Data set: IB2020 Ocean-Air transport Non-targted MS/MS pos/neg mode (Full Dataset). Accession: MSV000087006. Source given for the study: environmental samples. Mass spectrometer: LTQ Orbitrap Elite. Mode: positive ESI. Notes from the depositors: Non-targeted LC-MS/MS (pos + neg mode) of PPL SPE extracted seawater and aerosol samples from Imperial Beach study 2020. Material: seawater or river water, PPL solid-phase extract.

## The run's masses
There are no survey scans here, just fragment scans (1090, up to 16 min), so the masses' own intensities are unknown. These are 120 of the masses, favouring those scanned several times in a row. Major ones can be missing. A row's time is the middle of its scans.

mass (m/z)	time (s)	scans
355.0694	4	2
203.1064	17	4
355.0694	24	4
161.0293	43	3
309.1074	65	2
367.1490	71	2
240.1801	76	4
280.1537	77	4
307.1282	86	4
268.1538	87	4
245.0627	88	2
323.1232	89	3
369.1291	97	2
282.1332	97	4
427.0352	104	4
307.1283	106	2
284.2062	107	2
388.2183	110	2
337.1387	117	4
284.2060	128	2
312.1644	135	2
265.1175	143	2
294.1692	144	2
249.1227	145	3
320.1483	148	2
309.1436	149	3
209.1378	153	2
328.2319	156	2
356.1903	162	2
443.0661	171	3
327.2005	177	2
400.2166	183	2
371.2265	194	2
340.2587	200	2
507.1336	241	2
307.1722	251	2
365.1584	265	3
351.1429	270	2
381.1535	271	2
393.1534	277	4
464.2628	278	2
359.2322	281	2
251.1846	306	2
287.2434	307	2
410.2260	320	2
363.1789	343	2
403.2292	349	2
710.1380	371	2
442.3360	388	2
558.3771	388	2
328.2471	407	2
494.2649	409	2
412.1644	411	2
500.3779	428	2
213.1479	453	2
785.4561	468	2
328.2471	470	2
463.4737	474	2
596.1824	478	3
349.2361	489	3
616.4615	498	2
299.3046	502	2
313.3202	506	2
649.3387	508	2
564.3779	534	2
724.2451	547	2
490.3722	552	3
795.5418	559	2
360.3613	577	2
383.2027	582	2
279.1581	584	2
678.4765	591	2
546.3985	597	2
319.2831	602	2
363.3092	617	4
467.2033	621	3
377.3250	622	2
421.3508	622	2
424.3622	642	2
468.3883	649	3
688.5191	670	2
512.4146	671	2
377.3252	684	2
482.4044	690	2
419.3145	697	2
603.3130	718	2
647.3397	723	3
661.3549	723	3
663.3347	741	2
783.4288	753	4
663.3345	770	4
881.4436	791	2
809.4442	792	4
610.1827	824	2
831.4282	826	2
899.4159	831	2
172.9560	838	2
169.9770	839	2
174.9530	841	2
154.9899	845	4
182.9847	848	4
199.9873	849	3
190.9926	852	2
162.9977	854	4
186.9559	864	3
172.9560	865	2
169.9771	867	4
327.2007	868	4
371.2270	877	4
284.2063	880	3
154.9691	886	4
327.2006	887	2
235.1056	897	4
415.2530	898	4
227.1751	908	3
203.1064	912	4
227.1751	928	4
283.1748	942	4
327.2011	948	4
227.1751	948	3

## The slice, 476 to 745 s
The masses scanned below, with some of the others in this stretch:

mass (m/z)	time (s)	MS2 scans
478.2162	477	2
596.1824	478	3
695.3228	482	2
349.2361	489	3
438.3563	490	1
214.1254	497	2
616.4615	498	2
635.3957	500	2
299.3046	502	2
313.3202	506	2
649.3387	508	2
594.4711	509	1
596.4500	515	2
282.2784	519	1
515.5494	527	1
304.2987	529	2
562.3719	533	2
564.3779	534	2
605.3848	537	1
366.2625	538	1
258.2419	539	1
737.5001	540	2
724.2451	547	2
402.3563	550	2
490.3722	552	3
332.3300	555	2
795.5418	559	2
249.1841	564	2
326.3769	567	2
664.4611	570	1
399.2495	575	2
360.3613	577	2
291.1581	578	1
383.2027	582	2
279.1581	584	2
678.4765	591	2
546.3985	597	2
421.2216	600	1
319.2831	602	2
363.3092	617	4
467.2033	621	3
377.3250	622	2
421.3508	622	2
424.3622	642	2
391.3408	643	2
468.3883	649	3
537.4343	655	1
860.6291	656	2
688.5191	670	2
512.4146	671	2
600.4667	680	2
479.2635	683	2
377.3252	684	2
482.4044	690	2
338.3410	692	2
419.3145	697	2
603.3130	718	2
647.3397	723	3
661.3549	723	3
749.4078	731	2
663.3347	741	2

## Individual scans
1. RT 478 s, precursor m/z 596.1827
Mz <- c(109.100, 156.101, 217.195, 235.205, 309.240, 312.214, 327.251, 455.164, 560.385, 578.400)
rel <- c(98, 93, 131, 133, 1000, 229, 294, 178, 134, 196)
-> Precursor loses C2H8NO4P to 455.164. By mass alone: 156.101 C8H14NO2+, 109.100 C8H13+.

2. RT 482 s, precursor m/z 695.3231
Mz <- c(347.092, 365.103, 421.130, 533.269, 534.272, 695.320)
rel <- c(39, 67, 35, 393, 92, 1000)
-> Best ion formula, uncertain: C33H52NaO14+.
Annotated peaks: m/z 347.092 C12H20NaO10+ | m/z 365.103 C12H22NaO11+ | m/z 533.269 C27H42NaO9+ | m/z 695.320 C33H52NaO14+ precursor

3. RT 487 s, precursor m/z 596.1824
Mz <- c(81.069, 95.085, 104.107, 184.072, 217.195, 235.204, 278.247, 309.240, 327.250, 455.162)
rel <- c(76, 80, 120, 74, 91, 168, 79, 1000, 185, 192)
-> Precursor loses C2H8NO4P to 455.162. By mass alone: 104.107 C5H14NO+, 95.085 C7H11+, 81.069 C6H9+.

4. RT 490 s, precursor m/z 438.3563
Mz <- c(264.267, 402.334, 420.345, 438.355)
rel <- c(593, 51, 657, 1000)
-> Ion formula C26H48NO4+; adduct and structure open.
Annotated peaks: m/z 264.267 C18H34N+ | m/z 402.334 C26H44NO2+ | m/z 420.345 C26H46NO3+ | m/z 438.355 C26H48NO4+ precursor

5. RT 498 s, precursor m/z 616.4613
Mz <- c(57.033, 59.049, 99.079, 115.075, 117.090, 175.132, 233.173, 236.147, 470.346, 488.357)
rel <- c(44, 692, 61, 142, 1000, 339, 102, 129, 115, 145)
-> [M+NH4]+ of C30H62O11, probably PPG (10), CC(O)COC(C)COC(C)COC(C)COC(C)COC(C)COC(C)COC(C)COC(C)COC(C)CO.
Annotated peaks: m/z 57.033 C3H5O+ | m/z 59.049 C3H7O+ | m/z 99.079 C6H11O+ | m/z 115.075 C6H11O2+ | m/z 117.090 C6H13O2+ | m/z 175.132 C9H19O3+ | m/z 233.173 C12H25O4+ | m/z 236.147 C10H22NO5+
Structure candidates for C30H62O11 [M+NH4]+, most likely first: PPG (10), CC(O)COC(C)COC(C)COC(C)COC(C)COC(C)COC(C)COC(C)COC(C)COC(C)CO 87% | CC(O)COC(C)COC(C)COC(C)COC(C)COCC(C)OCC(C)OCC(C)OCC(C)OCC(C)O 4% | not listed 9%

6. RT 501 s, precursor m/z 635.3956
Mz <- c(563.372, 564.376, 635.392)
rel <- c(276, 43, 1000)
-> Best ion formula, uncertain: C30H60NaO12+. Another ion of the same compound would help confirm this.
Annotated peaks: m/z 563.372 C27H56NaO10+ | m/z 635.392 C30H60NaO12+ precursor

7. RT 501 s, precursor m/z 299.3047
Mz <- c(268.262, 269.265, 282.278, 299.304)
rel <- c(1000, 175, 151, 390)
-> Tentatively N-[3-(methylamino)propyl]tetradecanamide, CCCCCCCCCCCCCC(=O)NCCCNC or a related isomer (C18H38N2O, [M+H]+).
Annotated peaks: m/z 268.262 C17H34NO+ | m/z 282.278 C18H36NO+ | m/z 299.304 C18H39N2O+ precursor

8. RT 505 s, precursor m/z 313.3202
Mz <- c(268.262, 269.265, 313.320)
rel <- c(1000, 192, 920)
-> Tentatively N-[3-(dimethylamino)propyl]tetradecanamide, CCCCCCCCCCCCCC(=O)NCCCN(C)C or a related isomer (C19H40N2O, [M+H]+).
Annotated peaks: m/z 268.262 C17H34NO+ | m/z 313.320 C19H41N2O+ precursor

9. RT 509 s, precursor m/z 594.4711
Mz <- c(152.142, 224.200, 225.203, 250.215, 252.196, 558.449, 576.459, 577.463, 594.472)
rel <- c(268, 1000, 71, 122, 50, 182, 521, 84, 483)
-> Ion formula C35H64NO6+; adduct and structure open.
Annotated peaks: m/z 152.142 C10H18N+ | m/z 224.200 C14H26NO+ | m/z 250.215 C16H28NO+ | m/z 558.449 C35H60NO4+ | m/z 576.459 C35H62NO5+ | m/z 594.472 C35H64NO6+ precursor

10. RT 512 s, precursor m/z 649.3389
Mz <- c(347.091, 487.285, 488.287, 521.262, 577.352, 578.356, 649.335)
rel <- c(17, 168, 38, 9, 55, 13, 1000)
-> Best ion formula, uncertain: C29H54NaO14+.
Annotated peaks: m/z 487.285 C23H44NaO9+ | m/z 649.335 C29H54NaO14+ precursor

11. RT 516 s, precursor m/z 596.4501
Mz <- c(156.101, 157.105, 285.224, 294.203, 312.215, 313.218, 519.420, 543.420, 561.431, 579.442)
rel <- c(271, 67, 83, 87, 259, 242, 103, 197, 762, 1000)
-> Best ion formula, uncertain: C34H62NO7+. Much of the strong signal is not assigned to this ion.

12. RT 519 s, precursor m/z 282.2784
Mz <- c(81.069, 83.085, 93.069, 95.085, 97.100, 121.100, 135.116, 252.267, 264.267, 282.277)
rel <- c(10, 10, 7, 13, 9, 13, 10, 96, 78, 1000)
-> C18H37NO2, seen as [M+H-H2O]+: SPB 18:1;O2. The places of the oxygens and of any double bond are not determined.
Annotated peaks: m/z 81.069 C6H9+ | m/z 83.085 C6H11+ | m/z 93.069 C7H9+ | m/z 95.085 C7H11+ | m/z 97.100 C7H13+ | m/z 121.100 C9H13+ | m/z 135.116 C10H15+ | m/z 252.267 C17H34N+ | m/z 264.267 C18H34N+ | m/z 282.277 C18H36NO+ precursor

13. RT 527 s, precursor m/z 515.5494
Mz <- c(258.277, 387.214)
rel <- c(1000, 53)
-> Best ion formula, uncertain: C32H71N2O2+.
Annotated peaks: m/z 258.277 C16H36NO+

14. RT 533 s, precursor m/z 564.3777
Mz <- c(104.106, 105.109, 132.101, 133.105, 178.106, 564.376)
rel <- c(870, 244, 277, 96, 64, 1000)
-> By mass alone: 132.101 C6H14NO2+, 104.106 C5H14NO+. Often a marker: 104.106 (choline); isomers are possible. Candidate ion formulas, none certain: C34H50N3O4+ 0.11.

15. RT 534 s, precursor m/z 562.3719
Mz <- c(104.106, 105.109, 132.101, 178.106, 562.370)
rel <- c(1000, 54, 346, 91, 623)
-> Tentatively LDGCC 22:6, CCC=CCC=CCC=CCC=CCC=CCC=CCCC(=O)OCC(O)COC(OCC[N+](C)(C)C)C(=O)[O-] or a related isomer (C32H51NO7, [M+H]+).
Annotated peaks: m/z 104.106 C5H14NO+ | m/z 132.101 C6H14NO2+ | m/z 178.106 C7H16NO4+ | m/z 562.370 C32H52NO7+ precursor

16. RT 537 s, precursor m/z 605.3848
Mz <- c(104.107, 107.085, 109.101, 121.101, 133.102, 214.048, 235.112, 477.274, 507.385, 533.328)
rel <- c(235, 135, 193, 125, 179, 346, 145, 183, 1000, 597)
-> Best ion formula, uncertain: C29H58NaO11+. Another ion of the same compound would help confirm this.

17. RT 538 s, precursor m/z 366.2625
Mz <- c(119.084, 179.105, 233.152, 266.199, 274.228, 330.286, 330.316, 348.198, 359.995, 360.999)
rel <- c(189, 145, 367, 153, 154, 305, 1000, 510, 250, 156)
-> Best ion formula, uncertain: C21H36NO4+. The call may need more than this one scan.

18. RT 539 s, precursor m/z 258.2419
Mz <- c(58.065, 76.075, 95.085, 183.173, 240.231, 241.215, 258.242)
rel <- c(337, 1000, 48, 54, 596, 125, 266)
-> Putatively Lauric isopropanolamide (C15H31NO2, [M+H]+): CCCCCCCCCCCC(=O)NCC(C)O Chain, branch and double-bond positions are not determined.
Annotated peaks: m/z 58.065 C3H8N+ | m/z 76.075 C3H10NO+ | m/z 95.085 C7H11+ | m/z 183.173 C12H23O+ | m/z 240.231 C15H30NO+ | m/z 241.215 C15H29O2+ | m/z 258.242 C15H32NO2+ precursor

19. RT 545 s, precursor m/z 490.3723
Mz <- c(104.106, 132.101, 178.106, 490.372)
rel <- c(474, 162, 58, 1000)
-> [M+H]+ of C26H51NO7; probably LDGCC 16:0, CCCCCCCCCCCCCCCC(=O)OCC(O)COC(OCC[N+](C)(C)C)C(=O)[O-] or a near isomer.
Annotated peaks: m/z 104.106 C5H14NO+ | m/z 132.101 C6H14NO2+ | m/z 178.106 C7H16NO4+ | m/z 490.372 C26H52NO7+ precursor

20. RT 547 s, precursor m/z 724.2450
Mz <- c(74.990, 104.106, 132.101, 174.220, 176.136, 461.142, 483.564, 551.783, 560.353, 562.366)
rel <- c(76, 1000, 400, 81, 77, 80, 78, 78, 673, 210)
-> By mass alone: 132.101 C6H14NO2+, 104.106 C5H14NO+. Often a marker: 104.106 (choline); isomers are possible.

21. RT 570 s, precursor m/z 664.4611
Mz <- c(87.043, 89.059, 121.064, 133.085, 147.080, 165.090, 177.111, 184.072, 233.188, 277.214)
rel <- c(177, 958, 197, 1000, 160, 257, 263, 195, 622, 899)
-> Ion formula C34H66NO11+; adduct and structure open.
Annotated peaks: m/z 87.043 C4H7O2+ | m/z 89.059 C4H9O2+ | m/z 121.064 C8H9O+ | m/z 133.085 C6H13O3+ | m/z 147.080 C10H11O+ | m/z 165.090 C10H13O2+ | m/z 177.111 C8H17O4+ | m/z 233.188 C16H25O+ | m/z 277.214 C18H29O2+

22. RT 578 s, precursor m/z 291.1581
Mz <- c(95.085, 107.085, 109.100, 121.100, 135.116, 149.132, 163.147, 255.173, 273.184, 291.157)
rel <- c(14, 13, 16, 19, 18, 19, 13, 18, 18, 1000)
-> Ion formula C17H23O4+; adduct and structure open.
Annotated peaks: m/z 95.085 C7H11+ | m/z 107.085 C8H11+ | m/z 109.100 C8H13+ | m/z 121.100 C9H13+ | m/z 135.116 C10H15+ | m/z 149.132 C11H17+ | m/z 163.147 C12H19+ | m/z 291.157 C17H23O4+ precursor

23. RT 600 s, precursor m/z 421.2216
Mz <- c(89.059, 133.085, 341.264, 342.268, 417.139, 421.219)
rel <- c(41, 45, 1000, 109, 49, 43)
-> C18H38NaO7S+; most likely C18H38O7S as [M+Na]+. No structure assigned. Class: Organic sulfuric acids and derivatives.
Annotated peaks: m/z 89.059 C4H9O2+ | m/z 133.085 C6H13O3+ | m/z 341.264 C18H38NaO4+ | m/z 421.219 C18H38NaO7S+ precursor
Structure candidates for C18H38O7S [M+Na]+, most likely first: 2-[2-(2-dodecoxyethoxy)ethoxy]ethyl hydrogen sulfate, CCCCCCCCCCCCOCCOCCOCCOS(=O)(=O)O 28% | not listed 72%

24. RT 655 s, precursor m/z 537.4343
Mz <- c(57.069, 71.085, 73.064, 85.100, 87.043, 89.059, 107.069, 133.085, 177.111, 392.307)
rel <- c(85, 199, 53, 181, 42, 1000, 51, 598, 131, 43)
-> C29H61O8+; most likely C29H60O8 as [M+H]+. No structure assigned.
Annotated peaks: m/z 57.069 C4H9+ | m/z 71.085 C5H11+ | m/z 73.064 C4H9O+ | m/z 85.100 C6H13+ | m/z 87.043 C4H7O2+ | m/z 107.069 C4H11O3+
Structure candidates for C29H60O8 [M+H]+, most likely first: CCCCCCCCCCCCCCCOCCOCCOCCOCCOCCOCCOCCO 47% | CC(C)CCCC(C)CCCC(C)CCOCCOCCOCCOCCOCCOCCOCCO 4% | not listed 49%

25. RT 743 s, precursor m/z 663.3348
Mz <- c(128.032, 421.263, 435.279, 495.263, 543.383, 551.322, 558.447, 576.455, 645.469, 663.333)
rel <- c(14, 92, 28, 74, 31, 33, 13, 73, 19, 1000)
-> Best ion formula, uncertain: C31H47N6O10+. The call may need more than this one scan.
Annotated peaks: m/z 421.263 C18H37N4O7+ | m/z 435.279 C19H39N4O7+ | m/z 495.263 C20H39N4O10+ | m/z 663.333 C31H47N6O10+ precursor

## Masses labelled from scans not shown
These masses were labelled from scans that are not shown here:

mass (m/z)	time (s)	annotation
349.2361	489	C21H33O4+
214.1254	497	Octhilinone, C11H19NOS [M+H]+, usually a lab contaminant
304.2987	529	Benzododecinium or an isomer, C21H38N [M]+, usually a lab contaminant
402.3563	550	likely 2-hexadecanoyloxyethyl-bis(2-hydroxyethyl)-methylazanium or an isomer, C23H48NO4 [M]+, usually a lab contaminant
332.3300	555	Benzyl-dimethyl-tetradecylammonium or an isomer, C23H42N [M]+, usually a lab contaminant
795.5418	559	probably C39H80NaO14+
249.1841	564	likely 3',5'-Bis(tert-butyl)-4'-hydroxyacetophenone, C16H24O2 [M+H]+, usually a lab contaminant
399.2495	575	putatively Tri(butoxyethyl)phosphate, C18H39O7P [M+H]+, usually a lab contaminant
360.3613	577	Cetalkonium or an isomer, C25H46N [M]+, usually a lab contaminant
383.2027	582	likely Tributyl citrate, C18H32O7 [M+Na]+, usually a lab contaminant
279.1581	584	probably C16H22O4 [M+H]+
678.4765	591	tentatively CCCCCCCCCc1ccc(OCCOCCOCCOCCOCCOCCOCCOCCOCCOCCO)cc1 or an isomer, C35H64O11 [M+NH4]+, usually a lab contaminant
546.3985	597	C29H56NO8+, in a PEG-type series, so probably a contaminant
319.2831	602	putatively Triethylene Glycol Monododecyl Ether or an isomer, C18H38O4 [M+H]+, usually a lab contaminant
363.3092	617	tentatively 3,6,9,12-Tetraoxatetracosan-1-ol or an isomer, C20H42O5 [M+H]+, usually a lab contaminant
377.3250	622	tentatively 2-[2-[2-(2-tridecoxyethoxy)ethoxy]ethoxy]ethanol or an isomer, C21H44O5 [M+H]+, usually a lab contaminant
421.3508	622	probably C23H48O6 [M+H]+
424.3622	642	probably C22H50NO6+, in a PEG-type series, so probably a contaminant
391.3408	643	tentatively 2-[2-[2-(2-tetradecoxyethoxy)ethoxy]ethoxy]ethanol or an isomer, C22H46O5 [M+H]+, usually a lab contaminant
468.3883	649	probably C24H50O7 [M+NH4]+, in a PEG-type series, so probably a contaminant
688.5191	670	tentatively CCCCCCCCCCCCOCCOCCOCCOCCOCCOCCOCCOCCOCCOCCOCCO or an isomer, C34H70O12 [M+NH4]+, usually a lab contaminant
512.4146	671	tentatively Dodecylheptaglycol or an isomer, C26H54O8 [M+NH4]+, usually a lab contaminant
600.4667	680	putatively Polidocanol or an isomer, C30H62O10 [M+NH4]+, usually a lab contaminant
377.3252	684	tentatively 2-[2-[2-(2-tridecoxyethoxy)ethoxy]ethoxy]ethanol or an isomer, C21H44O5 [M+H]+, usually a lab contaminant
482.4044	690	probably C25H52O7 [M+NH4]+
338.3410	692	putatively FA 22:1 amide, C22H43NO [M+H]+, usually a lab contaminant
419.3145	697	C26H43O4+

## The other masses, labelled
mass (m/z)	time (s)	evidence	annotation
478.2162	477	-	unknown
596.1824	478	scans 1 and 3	unknown
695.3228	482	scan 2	tentatively C33H52NaO14+
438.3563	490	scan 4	C26H48NO4+
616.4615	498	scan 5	likely PPG (10), C30H62O11 [M+NH4]+, usually a lab contaminant
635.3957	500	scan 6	tentatively C30H60NaO12+
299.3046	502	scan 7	tentatively N-[3-(methylamino)propyl]tetradecanamide or an isomer, C18H38N2O [M+H]+, usually a lab contaminant
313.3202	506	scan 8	tentatively N-[3-(dimethylamino)propyl]tetradecanamide or an isomer, C19H40N2O [M+H]+, usually a lab contaminant
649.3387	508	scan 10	tentatively C29H54NaO14+
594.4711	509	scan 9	C35H64NO6+
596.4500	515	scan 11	tentatively C34H62NO7+ (the spectrum may be mixed)
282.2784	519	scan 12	putatively SPB 18:1;O2, C18H37NO2 [M+H-H2O]+
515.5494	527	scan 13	tentatively C32H71N2O2+
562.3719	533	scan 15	tentatively LDGCC 22:6 or an isomer, C32H51NO7 [M+H]+
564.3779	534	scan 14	unknown
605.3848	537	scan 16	tentatively C29H58NaO11+
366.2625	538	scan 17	tentatively C21H36NO4+
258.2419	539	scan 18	putatively Lauric isopropanolamide or an isomer, C15H31NO2 [M+H]+
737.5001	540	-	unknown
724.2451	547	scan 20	unknown
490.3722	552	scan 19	likely LDGCC 16:0 or an isomer, C26H51NO7 [M+H]+
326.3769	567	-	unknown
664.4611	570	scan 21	C34H66NO11+
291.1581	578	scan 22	C17H23O4+
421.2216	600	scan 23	probably C18H38O7S [M+Na]+
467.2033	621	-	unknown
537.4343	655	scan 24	probably C29H60O8 [M+H]+
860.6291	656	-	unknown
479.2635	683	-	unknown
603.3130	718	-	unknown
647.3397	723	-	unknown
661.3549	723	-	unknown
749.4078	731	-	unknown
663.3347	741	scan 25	tentatively C31H47N6O10+